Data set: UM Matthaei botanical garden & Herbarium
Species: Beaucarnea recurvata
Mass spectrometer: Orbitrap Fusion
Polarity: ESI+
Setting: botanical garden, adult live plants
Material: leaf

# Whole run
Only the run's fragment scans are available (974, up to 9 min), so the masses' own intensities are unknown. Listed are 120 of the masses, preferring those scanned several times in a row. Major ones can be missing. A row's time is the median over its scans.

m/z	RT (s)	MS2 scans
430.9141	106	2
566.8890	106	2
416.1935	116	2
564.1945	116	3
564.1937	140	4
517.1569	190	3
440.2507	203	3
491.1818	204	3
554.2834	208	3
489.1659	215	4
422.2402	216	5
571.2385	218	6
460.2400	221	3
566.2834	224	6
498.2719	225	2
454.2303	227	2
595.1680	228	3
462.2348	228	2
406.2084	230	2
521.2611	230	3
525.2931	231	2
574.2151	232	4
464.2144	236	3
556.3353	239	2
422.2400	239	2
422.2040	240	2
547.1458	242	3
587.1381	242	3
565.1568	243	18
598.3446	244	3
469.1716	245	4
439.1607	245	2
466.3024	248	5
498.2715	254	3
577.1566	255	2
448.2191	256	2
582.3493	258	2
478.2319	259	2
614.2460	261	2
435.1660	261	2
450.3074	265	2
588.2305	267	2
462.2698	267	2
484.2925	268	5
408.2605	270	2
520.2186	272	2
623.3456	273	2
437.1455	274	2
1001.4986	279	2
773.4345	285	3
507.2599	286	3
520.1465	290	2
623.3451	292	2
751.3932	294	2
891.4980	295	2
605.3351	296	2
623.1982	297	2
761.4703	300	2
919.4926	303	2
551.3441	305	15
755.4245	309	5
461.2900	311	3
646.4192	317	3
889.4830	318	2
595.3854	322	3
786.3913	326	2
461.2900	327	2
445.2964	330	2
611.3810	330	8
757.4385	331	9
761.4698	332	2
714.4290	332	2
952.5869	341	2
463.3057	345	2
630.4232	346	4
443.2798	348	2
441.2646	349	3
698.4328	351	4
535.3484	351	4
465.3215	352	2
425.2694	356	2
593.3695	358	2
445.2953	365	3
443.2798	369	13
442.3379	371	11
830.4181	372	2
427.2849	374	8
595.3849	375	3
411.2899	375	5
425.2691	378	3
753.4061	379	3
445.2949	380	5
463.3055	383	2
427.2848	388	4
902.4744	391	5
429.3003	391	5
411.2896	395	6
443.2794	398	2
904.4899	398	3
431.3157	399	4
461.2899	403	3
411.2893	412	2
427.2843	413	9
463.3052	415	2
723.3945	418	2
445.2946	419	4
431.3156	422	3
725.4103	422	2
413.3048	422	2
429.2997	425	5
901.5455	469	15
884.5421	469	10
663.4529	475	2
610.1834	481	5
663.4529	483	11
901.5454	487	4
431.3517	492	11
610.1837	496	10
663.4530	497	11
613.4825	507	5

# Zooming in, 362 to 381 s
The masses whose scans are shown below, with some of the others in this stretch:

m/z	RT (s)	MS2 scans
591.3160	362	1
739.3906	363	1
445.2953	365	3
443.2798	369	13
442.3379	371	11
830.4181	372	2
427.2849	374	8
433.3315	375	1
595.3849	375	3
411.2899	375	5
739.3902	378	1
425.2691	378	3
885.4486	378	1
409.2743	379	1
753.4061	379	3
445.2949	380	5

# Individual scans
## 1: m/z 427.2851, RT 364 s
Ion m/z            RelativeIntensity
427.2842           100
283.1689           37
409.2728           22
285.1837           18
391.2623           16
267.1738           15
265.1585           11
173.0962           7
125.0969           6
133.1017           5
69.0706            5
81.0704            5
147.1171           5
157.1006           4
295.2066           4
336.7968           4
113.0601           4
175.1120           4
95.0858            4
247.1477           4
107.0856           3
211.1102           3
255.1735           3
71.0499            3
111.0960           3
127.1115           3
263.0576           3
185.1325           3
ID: Ion formula C27H39O4+; adduct and structure open. Confidence 1.00.
Peaks: 69.0706 = C5H9+; 71.0499 = C4H7O+; 81.0704 = C6H9+; 95.0858 = C7H11+; 107.0856 = C8H11+; 113.0601 = C6H9O2+; 125.0969 = C8H13O+; 127.1115 = C8H15O+; 133.1017 = C10H13+; 147.1171 = C11H15+; 157.1006 = C12H13+; 173.0962 = C12H13O+; 175.1120 = C12H15O+; 185.1325 = C14H17+; 255.1735 = C18H23O+; 265.1585 = C19H21O+; 267.1738 = C19H23O+; 283.1689 = C19H23O2+; 285.1837 = C19H25O2+; 295.2066 = C21H27O+; 391.2623 = C27H35O2+; 409.2728 = C27H37O3+; 427.2842 = C27H39O4+ (precursor)

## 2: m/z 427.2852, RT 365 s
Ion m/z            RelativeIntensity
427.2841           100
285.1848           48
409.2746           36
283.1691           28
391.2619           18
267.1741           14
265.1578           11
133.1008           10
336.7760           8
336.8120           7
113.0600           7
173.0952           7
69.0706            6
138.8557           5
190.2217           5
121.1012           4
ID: Ion formula C27H39O4+; adduct and structure open. Confidence 1.00.
Peaks: 69.0706 = C5H9+; 113.0600 = C6H9O2+; 121.1012 = C9H13+; 133.1008 = C10H13+; 265.1578 = C19H21O+; 267.1741 = C19H23O+; 283.1691 = C19H23O2+; 285.1848 = C19H25O2+; 391.2619 = C27H35O2+; 409.2746 = C27H37O3+; 427.2841 = C27H39O4+ (precursor)

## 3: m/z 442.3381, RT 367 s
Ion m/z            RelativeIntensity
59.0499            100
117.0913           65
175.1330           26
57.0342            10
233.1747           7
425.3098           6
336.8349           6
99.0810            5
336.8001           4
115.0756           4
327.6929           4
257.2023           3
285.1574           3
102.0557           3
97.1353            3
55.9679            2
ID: Likely PPG (7), CC(O)COC(C)COC(C)COC(C)COC(C)COC(C)COC(C)CO (C21H44O8, [M+NH4]+). Confidence 0.85. Class: Organooxygen compounds.
Structure candidates for C21H44O8 [M+NH4]+, most likely first: PPG (7), CC(O)COC(C)COC(C)COC(C)COC(C)COC(C)COC(C)CO, p=85%; CC(O)COCC(C)OCC(C)OCC(C)OCC(C)OCC(C)OCC(C)O, p=3%; something else, p=12%
Peaks: 57.0342 = C3H5O+; 59.0499 = C3H7O+; 99.0810 = C6H11O+; 115.0756 = C6H11O2+; 117.0913 = C6H13O2+; 175.1330 = C9H19O3+; 233.1747 = C12H25O4+; 425.3098 = C21H45O8+

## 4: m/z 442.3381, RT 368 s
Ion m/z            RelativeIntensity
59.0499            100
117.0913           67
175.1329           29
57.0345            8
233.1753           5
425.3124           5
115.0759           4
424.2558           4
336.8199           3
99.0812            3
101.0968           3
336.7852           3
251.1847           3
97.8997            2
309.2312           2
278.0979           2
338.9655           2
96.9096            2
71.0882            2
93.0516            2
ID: Likely PPG (7), CC(O)COC(C)COC(C)COC(C)COC(C)COC(C)COC(C)CO (C21H44O8, [M+NH4]+). Confidence 0.86. Class: Organooxygen compounds.
Structure candidates for C21H44O8 [M+NH4]+, most likely first: PPG (7), CC(O)COC(C)COC(C)COC(C)COC(C)COC(C)COC(C)CO, p=86%; CC(O)COCC(C)OCC(C)OCC(C)OCC(C)OCC(C)OCC(C)O, p=3%; something else, p=11%
Peaks: 57.0345 = C3H5O+; 59.0499 = C3H7O+; 117.0913 = C6H13O2+; 175.1329 = C9H19O3+; 233.1753 = C12H25O4+; 425.3124 = C21H45O8+

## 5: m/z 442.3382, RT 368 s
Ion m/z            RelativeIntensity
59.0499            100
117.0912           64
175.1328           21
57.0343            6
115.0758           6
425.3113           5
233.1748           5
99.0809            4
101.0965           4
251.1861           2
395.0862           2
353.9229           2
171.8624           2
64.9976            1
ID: Likely PPG (7), CC(O)COC(C)COC(C)COC(C)COC(C)COC(C)COC(C)CO (C21H44O8, [M+NH4]+). Confidence 0.86. Class: Organooxygen compounds.
Structure candidates for C21H44O8 [M+NH4]+, most likely first: PPG (7), CC(O)COC(C)COC(C)COC(C)COC(C)COC(C)COC(C)CO, p=86%; CC(O)COCC(C)OCC(C)OCC(C)OCC(C)OCC(C)OCC(C)O, p=3%; something else, p=11%
Peaks: 57.0343 = C3H5O+; 59.0499 = C3H7O+; 115.0758 = C6H11O2+; 117.0912 = C6H13O2+; 175.1328 = C9H19O3+; 233.1748 = C12H25O4+; 425.3113 = C21H45O8+

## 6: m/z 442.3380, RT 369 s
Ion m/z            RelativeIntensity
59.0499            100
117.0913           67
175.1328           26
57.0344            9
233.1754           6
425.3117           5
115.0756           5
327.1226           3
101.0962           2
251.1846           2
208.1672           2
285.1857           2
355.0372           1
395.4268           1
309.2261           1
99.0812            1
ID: Likely PPG (7), CC(O)COC(C)COC(C)COC(C)COC(C)COC(C)COC(C)CO (C21H44O8, [M+NH4]+). Confidence 0.86. Class: Organooxygen compounds.
Structure candidates for C21H44O8 [M+NH4]+, most likely first: PPG (7), CC(O)COC(C)COC(C)COC(C)COC(C)COC(C)COC(C)CO, p=86%; CC(O)COCC(C)OCC(C)OCC(C)OCC(C)OCC(C)OCC(C)O, p=3%; something else, p=11%
Peaks: 57.0344 = C3H5O+; 59.0499 = C3H7O+; 115.0756 = C6H11O2+; 117.0913 = C6H13O2+; 175.1328 = C9H19O3+; 233.1754 = C12H25O4+; 425.3117 = C21H45O8+

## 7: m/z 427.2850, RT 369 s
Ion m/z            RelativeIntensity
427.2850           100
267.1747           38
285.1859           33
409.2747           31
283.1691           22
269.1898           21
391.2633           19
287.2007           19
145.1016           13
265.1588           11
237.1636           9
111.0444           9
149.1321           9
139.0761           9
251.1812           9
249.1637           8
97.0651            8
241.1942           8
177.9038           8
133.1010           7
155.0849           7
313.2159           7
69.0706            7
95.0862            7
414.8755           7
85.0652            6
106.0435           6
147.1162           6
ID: Ion formula probably C27H39O4+. Confidence 0.73.
Peaks: 69.0706 = C5H9+; 85.0652 = C5H9O+; 95.0862 = C7H11+; 97.0651 = C6H9O+; 111.0444 = C6H7O2+; 133.1010 = C10H13+; 139.0761 = C8H11O2+; 145.1016 = C11H13+; 147.1162 = C11H15+; 149.1321 = C11H17+; 155.0849 = C12H11+; 237.1636 = C18H21+; 241.1942 = C18H25+; 249.1637 = C19H21+; 265.1588 = C19H21O+; 267.1747 = C19H23O+; 269.1898 = C19H25O+; 283.1691 = C19H23O2+; 285.1859 = C19H25O2+; 287.2007 = C19H27O2+; 313.2159 = C21H29O2+; 391.2633 = C27H35O2+; 409.2747 = C27H37O3+; 427.2850 = C27H39O4+ (precursor)

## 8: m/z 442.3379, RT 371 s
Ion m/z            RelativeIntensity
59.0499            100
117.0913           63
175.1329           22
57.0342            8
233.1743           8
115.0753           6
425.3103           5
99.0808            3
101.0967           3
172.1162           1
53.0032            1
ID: Likely PPG (7), CC(O)COC(C)COC(C)COC(C)COC(C)COC(C)COC(C)CO (C21H44O8, [M+NH4]+). Confidence 0.86. Class: Organooxygen compounds.
Structure candidates for C21H44O8 [M+NH4]+, most likely first: PPG (7), CC(O)COC(C)COC(C)COC(C)COC(C)COC(C)COC(C)CO, p=86%; CC(O)COCC(C)OCC(C)OCC(C)OCC(C)OCC(C)OCC(C)O, p=3%; something else, p=11%
Peaks: 57.0342 = C3H5O+; 59.0499 = C3H7O+; 115.0753 = C6H11O2+; 117.0913 = C6H13O2+; 175.1329 = C9H19O3+; 233.1743 = C12H25O4+; 425.3103 = C21H45O8+

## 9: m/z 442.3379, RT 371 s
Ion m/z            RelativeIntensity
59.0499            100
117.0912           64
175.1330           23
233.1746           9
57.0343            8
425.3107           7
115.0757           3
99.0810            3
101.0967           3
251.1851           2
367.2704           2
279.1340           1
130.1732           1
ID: Likely PPG (7), CC(O)COC(C)COC(C)COC(C)COC(C)COC(C)COC(C)CO (C21H44O8, [M+NH4]+). Confidence 0.86. Class: Organooxygen compounds.
Structure candidates for C21H44O8 [M+NH4]+, most likely first: PPG (7), CC(O)COC(C)COC(C)COC(C)COC(C)COC(C)COC(C)CO, p=86%; CC(O)COCC(C)OCC(C)OCC(C)OCC(C)OCC(C)OCC(C)O, p=3%; something else, p=11%
Peaks: 57.0343 = C3H5O+; 59.0499 = C3H7O+; 117.0912 = C6H13O2+; 175.1330 = C9H19O3+; 233.1746 = C12H25O4+; 425.3107 = C21H45O8+

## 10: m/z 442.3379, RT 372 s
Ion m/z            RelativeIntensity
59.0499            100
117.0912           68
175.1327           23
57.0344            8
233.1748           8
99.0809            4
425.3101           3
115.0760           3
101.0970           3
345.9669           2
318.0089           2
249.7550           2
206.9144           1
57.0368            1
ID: Likely PPG (7), CC(O)COC(C)COC(C)COC(C)COC(C)COC(C)COC(C)CO (C21H44O8, [M+NH4]+). Confidence 0.86. Class: Organooxygen compounds.
Structure candidates for C21H44O8 [M+NH4]+, most likely first: PPG (7), CC(O)COC(C)COC(C)COC(C)COC(C)COC(C)COC(C)CO, p=86%; CC(O)COCC(C)OCC(C)OCC(C)OCC(C)OCC(C)OCC(C)O, p=3%; something else, p=11%
Peaks: 57.0344 = C3H5O+; 59.0499 = C3H7O+; 117.0912 = C6H13O2+; 175.1327 = C9H19O3+; 233.1748 = C12H25O4+

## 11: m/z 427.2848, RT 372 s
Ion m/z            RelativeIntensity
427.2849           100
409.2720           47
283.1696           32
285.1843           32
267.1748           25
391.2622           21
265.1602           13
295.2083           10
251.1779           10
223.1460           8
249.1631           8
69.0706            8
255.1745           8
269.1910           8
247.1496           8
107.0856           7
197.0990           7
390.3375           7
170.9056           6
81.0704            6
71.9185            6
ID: Ion formula C27H39O4+; adduct and structure open. Confidence 0.94. Class: Steroids and steroid derivatives.
Peaks: 69.0706 = C5H9+; 81.0704 = C6H9+; 107.0856 = C8H11+; 249.1631 = C19H21+; 255.1745 = C18H23O+; 265.1602 = C19H21O+; 267.1748 = C19H23O+; 269.1910 = C19H25O+; 283.1696 = C19H23O2+; 285.1843 = C19H25O2+; 391.2622 = C27H35O2+; 409.2720 = C27H37O3+; 427.2849 = C27H39O4+ (precursor)

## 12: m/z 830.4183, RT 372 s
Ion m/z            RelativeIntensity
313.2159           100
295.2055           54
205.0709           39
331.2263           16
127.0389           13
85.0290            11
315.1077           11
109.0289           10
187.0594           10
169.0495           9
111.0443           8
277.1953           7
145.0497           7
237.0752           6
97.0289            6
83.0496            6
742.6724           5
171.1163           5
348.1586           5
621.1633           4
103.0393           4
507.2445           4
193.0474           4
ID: Ion C40H64NO17+, likely [M+NH4]+ of C40H60O17; structure open. Confidence 0.98. Class: Steroids and steroid derivatives.
Peaks: 83.0496 = C5H7O+; 85.0290 = C4H5O2+; 97.0289 = C5H5O2+; 103.0393 = C4H7O3+; 109.0289 = C6H5O2+; 111.0443 = C6H7O2+; 127.0389 = C6H7O3+; 145.0497 = C6H9O4+; 169.0495 = C8H9O4+; 171.1163 = C13H15+; 187.0594 = C8H11O5+; 205.0709 = C8H13O6+; 237.0752 = C12H13O5+; 277.1953 = C21H25+; 295.2055 = C21H27O+; 313.2159 = C21H29O2+; 315.1077 = C14H19O8+; 331.2263 = C21H31O3+; 348.1586 = C22H22NO3+; 507.2445 = C23H39O12+

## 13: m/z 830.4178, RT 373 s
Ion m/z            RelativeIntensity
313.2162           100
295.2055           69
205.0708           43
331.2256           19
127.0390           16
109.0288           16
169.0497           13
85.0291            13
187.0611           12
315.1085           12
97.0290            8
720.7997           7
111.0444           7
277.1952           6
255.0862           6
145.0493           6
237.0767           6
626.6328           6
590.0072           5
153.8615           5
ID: Ion C40H64NO17+, likely [M+NH4]+ of C40H60O17; structure open. Confidence 0.98. Class: Steroids and steroid derivatives.
Peaks: 85.0291 = C4H5O2+; 97.0290 = C5H5O2+; 109.0288 = C6H5O2+; 111.0444 = C6H7O2+; 127.0390 = C6H7O3+; 145.0493 = C6H9O4+; 169.0497 = C8H9O4+; 187.0611 = C8H11O5+; 205.0708 = C8H13O6+; 237.0767 = C12H13O5+; 255.0862 = C12H15O6+; 277.1952 = C21H25+; 295.2055 = C21H27O+; 313.2162 = C21H29O2+; 315.1085 = C14H19O8+; 331.2256 = C21H31O3+

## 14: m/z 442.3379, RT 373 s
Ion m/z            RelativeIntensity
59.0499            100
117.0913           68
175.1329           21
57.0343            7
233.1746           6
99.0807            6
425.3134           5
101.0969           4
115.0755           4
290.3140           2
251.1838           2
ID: Likely PPG (7), CC(O)COC(C)COC(C)COC(C)COC(C)COC(C)COC(C)CO (C21H44O8, [M+NH4]+). Confidence 0.86. Class: Organooxygen compounds.
Structure candidates for C21H44O8 [M+NH4]+, most likely first: PPG (7), CC(O)COC(C)COC(C)COC(C)COC(C)COC(C)COC(C)CO, p=86%; CC(O)COCC(C)OCC(C)OCC(C)OCC(C)OCC(C)OCC(C)O, p=3%; something else, p=11%
Peaks: 57.0343 = C3H5O+; 59.0499 = C3H7O+; 99.0807 = C6H11O+; 101.0969 = C6H13O+; 117.0913 = C6H13O2+; 175.1329 = C9H19O3+; 233.1746 = C12H25O4+; 425.3134 = C21H45O8+

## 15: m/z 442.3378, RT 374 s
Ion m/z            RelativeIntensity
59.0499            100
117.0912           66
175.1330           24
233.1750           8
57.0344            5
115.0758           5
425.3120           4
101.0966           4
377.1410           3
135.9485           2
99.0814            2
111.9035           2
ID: Likely PPG (7), CC(O)COC(C)COC(C)COC(C)COC(C)COC(C)COC(C)CO (C21H44O8, [M+NH4]+). Confidence 0.86. Class: Organooxygen compounds.
Structure candidates for C21H44O8 [M+NH4]+, most likely first: PPG (7), CC(O)COC(C)COC(C)COC(C)COC(C)COC(C)COC(C)CO, p=86%; CC(O)COCC(C)OCC(C)OCC(C)OCC(C)OCC(C)OCC(C)O, p=3%; something else, p=11%
Peaks: 57.0344 = C3H5O+; 59.0499 = C3H7O+; 101.0966 = C6H13O+; 115.0758 = C6H11O2+; 117.0912 = C6H13O2+; 175.1330 = C9H19O3+; 233.1750 = C12H25O4+; 425.3120 = C21H45O8+

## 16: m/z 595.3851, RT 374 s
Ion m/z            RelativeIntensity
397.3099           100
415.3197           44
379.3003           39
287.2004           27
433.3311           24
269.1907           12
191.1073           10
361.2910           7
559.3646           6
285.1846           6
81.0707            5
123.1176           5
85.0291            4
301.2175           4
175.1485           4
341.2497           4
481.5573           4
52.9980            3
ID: Ion C33H55O9+, likely [M+H]+ of C33H54O9; structure open. Confidence 0.77. Class: Steroids and steroid derivatives.
Structure candidates, most likely first: Tenuifolioside B, CC(C)CCC(O)C(C)(O)C1CCC2(O)C3CC(=O)C4CC(OC5OC(CO)C(O)C(O)C5O)CCC4(C)C3CCC12C as [M+H-H2O]+, p=16%; CC(CCCC(C)(C)OC1OC(CO)C(O)C(O)C1O)C1CCC2(O)C3=CC(=O)C4CC(O)CCC4(C)C3CCC12C as [M+H]+, p=9%; something else, p=75%
Peaks: 81.0707 = C6H9+; 85.0291 = C4H5O2+; 123.1176 = C9H15+; 191.1073 = C12H15O2+; 269.1907 = C19H25O+; 285.1846 = C19H25O2+; 287.2004 = C19H27O2+; 301.2175 = C20H29O2+; 397.3099 = C27H41O2+; 415.3197 = C27H43O3+; 433.3311 = C27H45O4+; 559.3646 = C33H51O7+

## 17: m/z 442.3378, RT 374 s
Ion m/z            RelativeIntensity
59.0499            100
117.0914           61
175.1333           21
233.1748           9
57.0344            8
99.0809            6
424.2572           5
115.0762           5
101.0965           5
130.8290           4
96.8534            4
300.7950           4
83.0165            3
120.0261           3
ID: Likely PPG (7), CC(O)COC(C)COC(C)COC(C)COC(C)COC(C)COC(C)CO (C21H44O8, [M+NH4]+). Confidence 0.85. Class: Organooxygen compounds.
Structure candidates for C21H44O8 [M+NH4]+, most likely first: PPG (7), CC(O)COC(C)COC(C)COC(C)COC(C)COC(C)COC(C)CO, p=85%; CC(O)COCC(C)OCC(C)OCC(C)OCC(C)OCC(C)OCC(C)O, p=3%; something else, p=12%
Peaks: 57.0344 = C3H5O+; 59.0499 = C3H7O+; 99.0809 = C6H11O+; 101.0965 = C6H13O+; 115.0762 = C6H11O2+; 117.0914 = C6H13O2+; 175.1333 = C9H19O3+; 233.1748 = C12H25O4+

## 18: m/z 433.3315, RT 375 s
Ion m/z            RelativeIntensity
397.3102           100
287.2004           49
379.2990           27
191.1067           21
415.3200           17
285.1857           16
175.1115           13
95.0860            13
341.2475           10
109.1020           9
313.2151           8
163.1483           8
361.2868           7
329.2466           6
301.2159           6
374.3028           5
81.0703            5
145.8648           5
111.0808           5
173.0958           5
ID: Ion formula C27H45O4+; adduct and structure open. Confidence 0.99. Class: Steroids and steroid derivatives.
Peaks: 81.0703 = C6H9+; 95.0860 = C7H11+; 109.1020 = C8H13+; 111.0808 = C7H11O+; 163.1483 = C12H19+; 173.0958 = C12H13O+; 175.1115 = C12H15O+; 191.1067 = C12H15O2+; 287.2004 = C19H27O2+; 301.2159 = C20H29O2+; 329.2466 = C22H33O2+; 379.2990 = C27H39O+; 397.3102 = C27H41O2+; 415.3200 = C27H43O3+

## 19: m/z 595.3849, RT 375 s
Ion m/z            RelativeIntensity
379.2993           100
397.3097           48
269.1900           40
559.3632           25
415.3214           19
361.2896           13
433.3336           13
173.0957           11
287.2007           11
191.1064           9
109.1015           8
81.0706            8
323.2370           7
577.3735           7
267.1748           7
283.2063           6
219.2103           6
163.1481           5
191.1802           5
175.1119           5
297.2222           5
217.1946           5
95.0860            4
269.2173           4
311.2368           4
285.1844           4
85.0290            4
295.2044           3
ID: Ion C33H55O9+, likely [M+H]+ of C33H54O9; structure open. Confidence 0.94. Class: Steroids and steroid derivatives.
Peaks: 81.0706 = C6H9+; 95.0860 = C7H11+; 109.1015 = C8H13+; 163.1481 = C12H19+; 173.0957 = C12H13O+; 175.1119 = C12H15O+; 191.1064 = C12H15O2+; 191.1802 = C14H23+; 217.1946 = C16H25+; 219.2103 = C16H27+; 267.1748 = C19H23O+; 269.1900 = C19H25O+; 283.2063 = C20H27O+; 287.2007 = C19H27O2+; 297.2222 = C21H29O+; 311.2368 = C22H31O+; 323.2370 = C23H31O+; 397.3097 = C27H41O2+; 415.3214 = C27H43O3+; 433.3336 = C27H45O4+; 559.3632 = C33H51O7+; 577.3735 = C33H53O8+

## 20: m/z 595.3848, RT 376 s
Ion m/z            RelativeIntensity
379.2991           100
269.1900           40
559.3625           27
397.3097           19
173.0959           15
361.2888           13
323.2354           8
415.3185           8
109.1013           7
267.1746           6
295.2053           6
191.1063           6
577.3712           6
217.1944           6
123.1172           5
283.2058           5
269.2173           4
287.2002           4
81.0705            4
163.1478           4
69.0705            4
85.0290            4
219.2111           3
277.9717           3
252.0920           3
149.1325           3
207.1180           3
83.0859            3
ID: Ion C33H55O9+, likely [M+H]+ of C33H54O9; structure open. Much of the strong signal is not assigned to this ion.

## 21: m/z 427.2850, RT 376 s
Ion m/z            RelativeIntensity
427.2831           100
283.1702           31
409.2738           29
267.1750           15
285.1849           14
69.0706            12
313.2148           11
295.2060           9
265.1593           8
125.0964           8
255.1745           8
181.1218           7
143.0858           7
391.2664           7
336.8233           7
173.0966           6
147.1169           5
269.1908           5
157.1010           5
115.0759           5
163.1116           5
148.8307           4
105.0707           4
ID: Ion formula C27H39O4+; adduct and structure open. Confidence 1.00.
Peaks: 69.0706 = C5H9+; 105.0707 = C8H9+; 115.0759 = C6H11O2+; 125.0964 = C8H13O+; 143.0858 = C11H11+; 147.1169 = C11H15+; 157.1010 = C12H13+; 163.1116 = C11H15O+; 173.0966 = C12H13O+; 181.1218 = C11H17O2+; 255.1745 = C18H23O+; 265.1593 = C19H21O+; 267.1750 = C19H23O+; 269.1908 = C19H25O+; 283.1702 = C19H23O2+; 285.1849 = C19H25O2+; 295.2060 = C21H27O+; 409.2738 = C27H37O3+; 427.2831 = C27H39O4+ (precursor)

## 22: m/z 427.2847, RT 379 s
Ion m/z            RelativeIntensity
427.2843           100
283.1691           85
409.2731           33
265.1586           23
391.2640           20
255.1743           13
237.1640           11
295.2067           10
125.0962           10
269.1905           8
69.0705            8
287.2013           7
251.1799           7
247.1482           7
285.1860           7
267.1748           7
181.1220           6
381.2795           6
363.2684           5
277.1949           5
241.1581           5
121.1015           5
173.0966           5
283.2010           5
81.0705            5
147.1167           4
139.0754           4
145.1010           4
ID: Ion formula C27H39O4+; adduct and structure open. Confidence 1.00.
Peaks: 69.0705 = C5H9+; 81.0705 = C6H9+; 121.1015 = C9H13+; 125.0962 = C8H13O+; 139.0754 = C8H11O2+; 145.1010 = C11H13+; 147.1167 = C11H15+; 173.0966 = C12H13O+; 181.1220 = C11H17O2+; 237.1640 = C18H21+; 241.1581 = C17H21O+; 251.1799 = C19H23+; 255.1743 = C18H23O+; 265.1586 = C19H21O+; 267.1748 = C19H23O+; 269.1905 = C19H25O+; 277.1949 = C21H25+; 283.1691 = C19H23O2+; 285.1860 = C19H25O2+; 287.2013 = C19H27O2+; 295.2067 = C21H27O+; 363.2684 = C26H35O+; 381.2795 = C26H37O2+; 391.2640 = C27H35O2+; 409.2731 = C27H37O3+; 427.2843 = C27H39O4+ (precursor)

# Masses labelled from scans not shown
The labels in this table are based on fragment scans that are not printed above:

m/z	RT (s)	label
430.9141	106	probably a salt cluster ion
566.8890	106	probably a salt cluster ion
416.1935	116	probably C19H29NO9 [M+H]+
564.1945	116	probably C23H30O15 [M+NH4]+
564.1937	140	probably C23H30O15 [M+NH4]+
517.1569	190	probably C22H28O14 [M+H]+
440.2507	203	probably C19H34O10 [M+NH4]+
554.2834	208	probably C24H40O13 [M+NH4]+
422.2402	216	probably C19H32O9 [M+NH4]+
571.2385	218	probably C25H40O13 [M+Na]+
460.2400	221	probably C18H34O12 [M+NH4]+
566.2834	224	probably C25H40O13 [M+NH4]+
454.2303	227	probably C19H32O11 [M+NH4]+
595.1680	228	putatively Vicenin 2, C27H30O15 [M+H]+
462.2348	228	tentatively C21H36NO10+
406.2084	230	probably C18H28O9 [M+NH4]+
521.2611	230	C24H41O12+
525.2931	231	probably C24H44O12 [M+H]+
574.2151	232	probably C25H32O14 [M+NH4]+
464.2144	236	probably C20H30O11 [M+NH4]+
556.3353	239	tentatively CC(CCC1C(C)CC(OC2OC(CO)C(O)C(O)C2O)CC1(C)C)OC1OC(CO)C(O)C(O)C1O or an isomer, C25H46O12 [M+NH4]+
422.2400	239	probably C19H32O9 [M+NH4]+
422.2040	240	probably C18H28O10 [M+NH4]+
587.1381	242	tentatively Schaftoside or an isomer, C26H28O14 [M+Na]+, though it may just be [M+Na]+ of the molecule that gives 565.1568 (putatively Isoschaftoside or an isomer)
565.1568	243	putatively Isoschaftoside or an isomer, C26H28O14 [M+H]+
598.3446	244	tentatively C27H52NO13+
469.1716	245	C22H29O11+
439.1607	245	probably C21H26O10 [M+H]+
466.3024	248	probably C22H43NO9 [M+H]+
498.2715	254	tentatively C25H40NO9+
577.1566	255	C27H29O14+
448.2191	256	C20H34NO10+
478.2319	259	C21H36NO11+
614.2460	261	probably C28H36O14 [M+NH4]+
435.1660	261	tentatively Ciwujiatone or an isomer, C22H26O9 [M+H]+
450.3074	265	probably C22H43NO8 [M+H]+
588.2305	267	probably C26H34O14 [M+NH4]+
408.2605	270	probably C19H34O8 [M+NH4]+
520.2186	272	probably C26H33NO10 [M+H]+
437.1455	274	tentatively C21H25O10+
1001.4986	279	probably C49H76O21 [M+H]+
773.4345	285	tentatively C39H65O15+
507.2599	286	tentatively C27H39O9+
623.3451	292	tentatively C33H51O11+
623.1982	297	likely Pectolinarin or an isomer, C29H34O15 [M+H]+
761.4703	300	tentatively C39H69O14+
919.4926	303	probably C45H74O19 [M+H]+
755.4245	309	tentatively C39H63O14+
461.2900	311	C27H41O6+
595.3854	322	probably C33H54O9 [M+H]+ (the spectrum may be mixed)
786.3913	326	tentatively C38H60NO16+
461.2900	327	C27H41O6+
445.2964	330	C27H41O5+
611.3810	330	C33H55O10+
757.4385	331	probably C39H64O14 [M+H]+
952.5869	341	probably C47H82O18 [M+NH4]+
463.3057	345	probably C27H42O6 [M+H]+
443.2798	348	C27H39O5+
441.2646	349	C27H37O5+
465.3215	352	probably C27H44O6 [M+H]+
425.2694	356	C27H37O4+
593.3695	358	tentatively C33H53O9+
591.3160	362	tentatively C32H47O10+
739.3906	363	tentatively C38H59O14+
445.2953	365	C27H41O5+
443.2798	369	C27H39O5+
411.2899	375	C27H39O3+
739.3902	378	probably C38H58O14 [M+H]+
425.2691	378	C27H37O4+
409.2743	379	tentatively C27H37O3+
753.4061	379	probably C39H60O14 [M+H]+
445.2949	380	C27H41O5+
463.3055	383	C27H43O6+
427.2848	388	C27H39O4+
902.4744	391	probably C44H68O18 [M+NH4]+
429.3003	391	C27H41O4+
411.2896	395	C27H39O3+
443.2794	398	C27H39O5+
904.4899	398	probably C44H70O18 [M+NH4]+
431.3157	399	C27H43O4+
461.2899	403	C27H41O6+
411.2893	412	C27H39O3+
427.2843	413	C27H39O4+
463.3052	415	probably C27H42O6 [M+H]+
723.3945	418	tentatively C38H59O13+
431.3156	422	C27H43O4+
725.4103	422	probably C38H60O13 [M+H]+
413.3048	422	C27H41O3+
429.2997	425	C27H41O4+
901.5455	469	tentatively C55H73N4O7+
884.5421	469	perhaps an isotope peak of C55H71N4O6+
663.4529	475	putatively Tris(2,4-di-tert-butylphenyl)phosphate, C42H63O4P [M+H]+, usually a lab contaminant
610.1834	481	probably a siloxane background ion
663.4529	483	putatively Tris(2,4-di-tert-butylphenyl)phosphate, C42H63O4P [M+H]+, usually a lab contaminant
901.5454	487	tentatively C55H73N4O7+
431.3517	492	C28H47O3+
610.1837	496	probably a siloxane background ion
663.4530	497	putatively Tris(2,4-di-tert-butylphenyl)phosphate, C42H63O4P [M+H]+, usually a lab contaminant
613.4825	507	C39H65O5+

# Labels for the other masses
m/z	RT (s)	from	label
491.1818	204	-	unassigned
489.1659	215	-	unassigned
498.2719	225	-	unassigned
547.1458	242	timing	probably [M+H-H2O]+ of the molecule that gives 565.1568 (putatively Isoschaftoside or an isomer)
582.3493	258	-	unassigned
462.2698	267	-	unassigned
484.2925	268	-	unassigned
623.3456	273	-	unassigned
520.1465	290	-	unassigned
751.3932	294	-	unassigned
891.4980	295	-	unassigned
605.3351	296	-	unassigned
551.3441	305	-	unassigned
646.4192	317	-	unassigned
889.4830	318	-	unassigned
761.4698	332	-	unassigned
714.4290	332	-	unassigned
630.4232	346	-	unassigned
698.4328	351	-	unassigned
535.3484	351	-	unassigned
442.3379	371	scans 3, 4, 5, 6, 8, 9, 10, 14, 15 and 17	likely PPG (7), C21H44O8 [M+NH4]+, usually a lab contaminant
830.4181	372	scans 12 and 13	probably C40H60O17 [M+NH4]+
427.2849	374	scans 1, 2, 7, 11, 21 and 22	C27H39O4+
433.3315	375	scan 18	C27H45O4+
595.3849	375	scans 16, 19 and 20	probably C33H54O9 [M+H]+
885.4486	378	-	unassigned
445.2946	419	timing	probably [M+H-H2O]+ of the molecule that gives 463.3052 (C27H42O6)

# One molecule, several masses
- At 243 s, 2 masses probably come from one molecule, putatively Isoschaftoside or an isomer (C26H28O14): 565.1568 [M+H]+ and 547.1458 [M+H-H2O]+.
- At 415 s, 2 masses probably come from one molecule, C27H42O6: 463.3052 [M+H]+ and 445.2946 [M+H-H2O]+.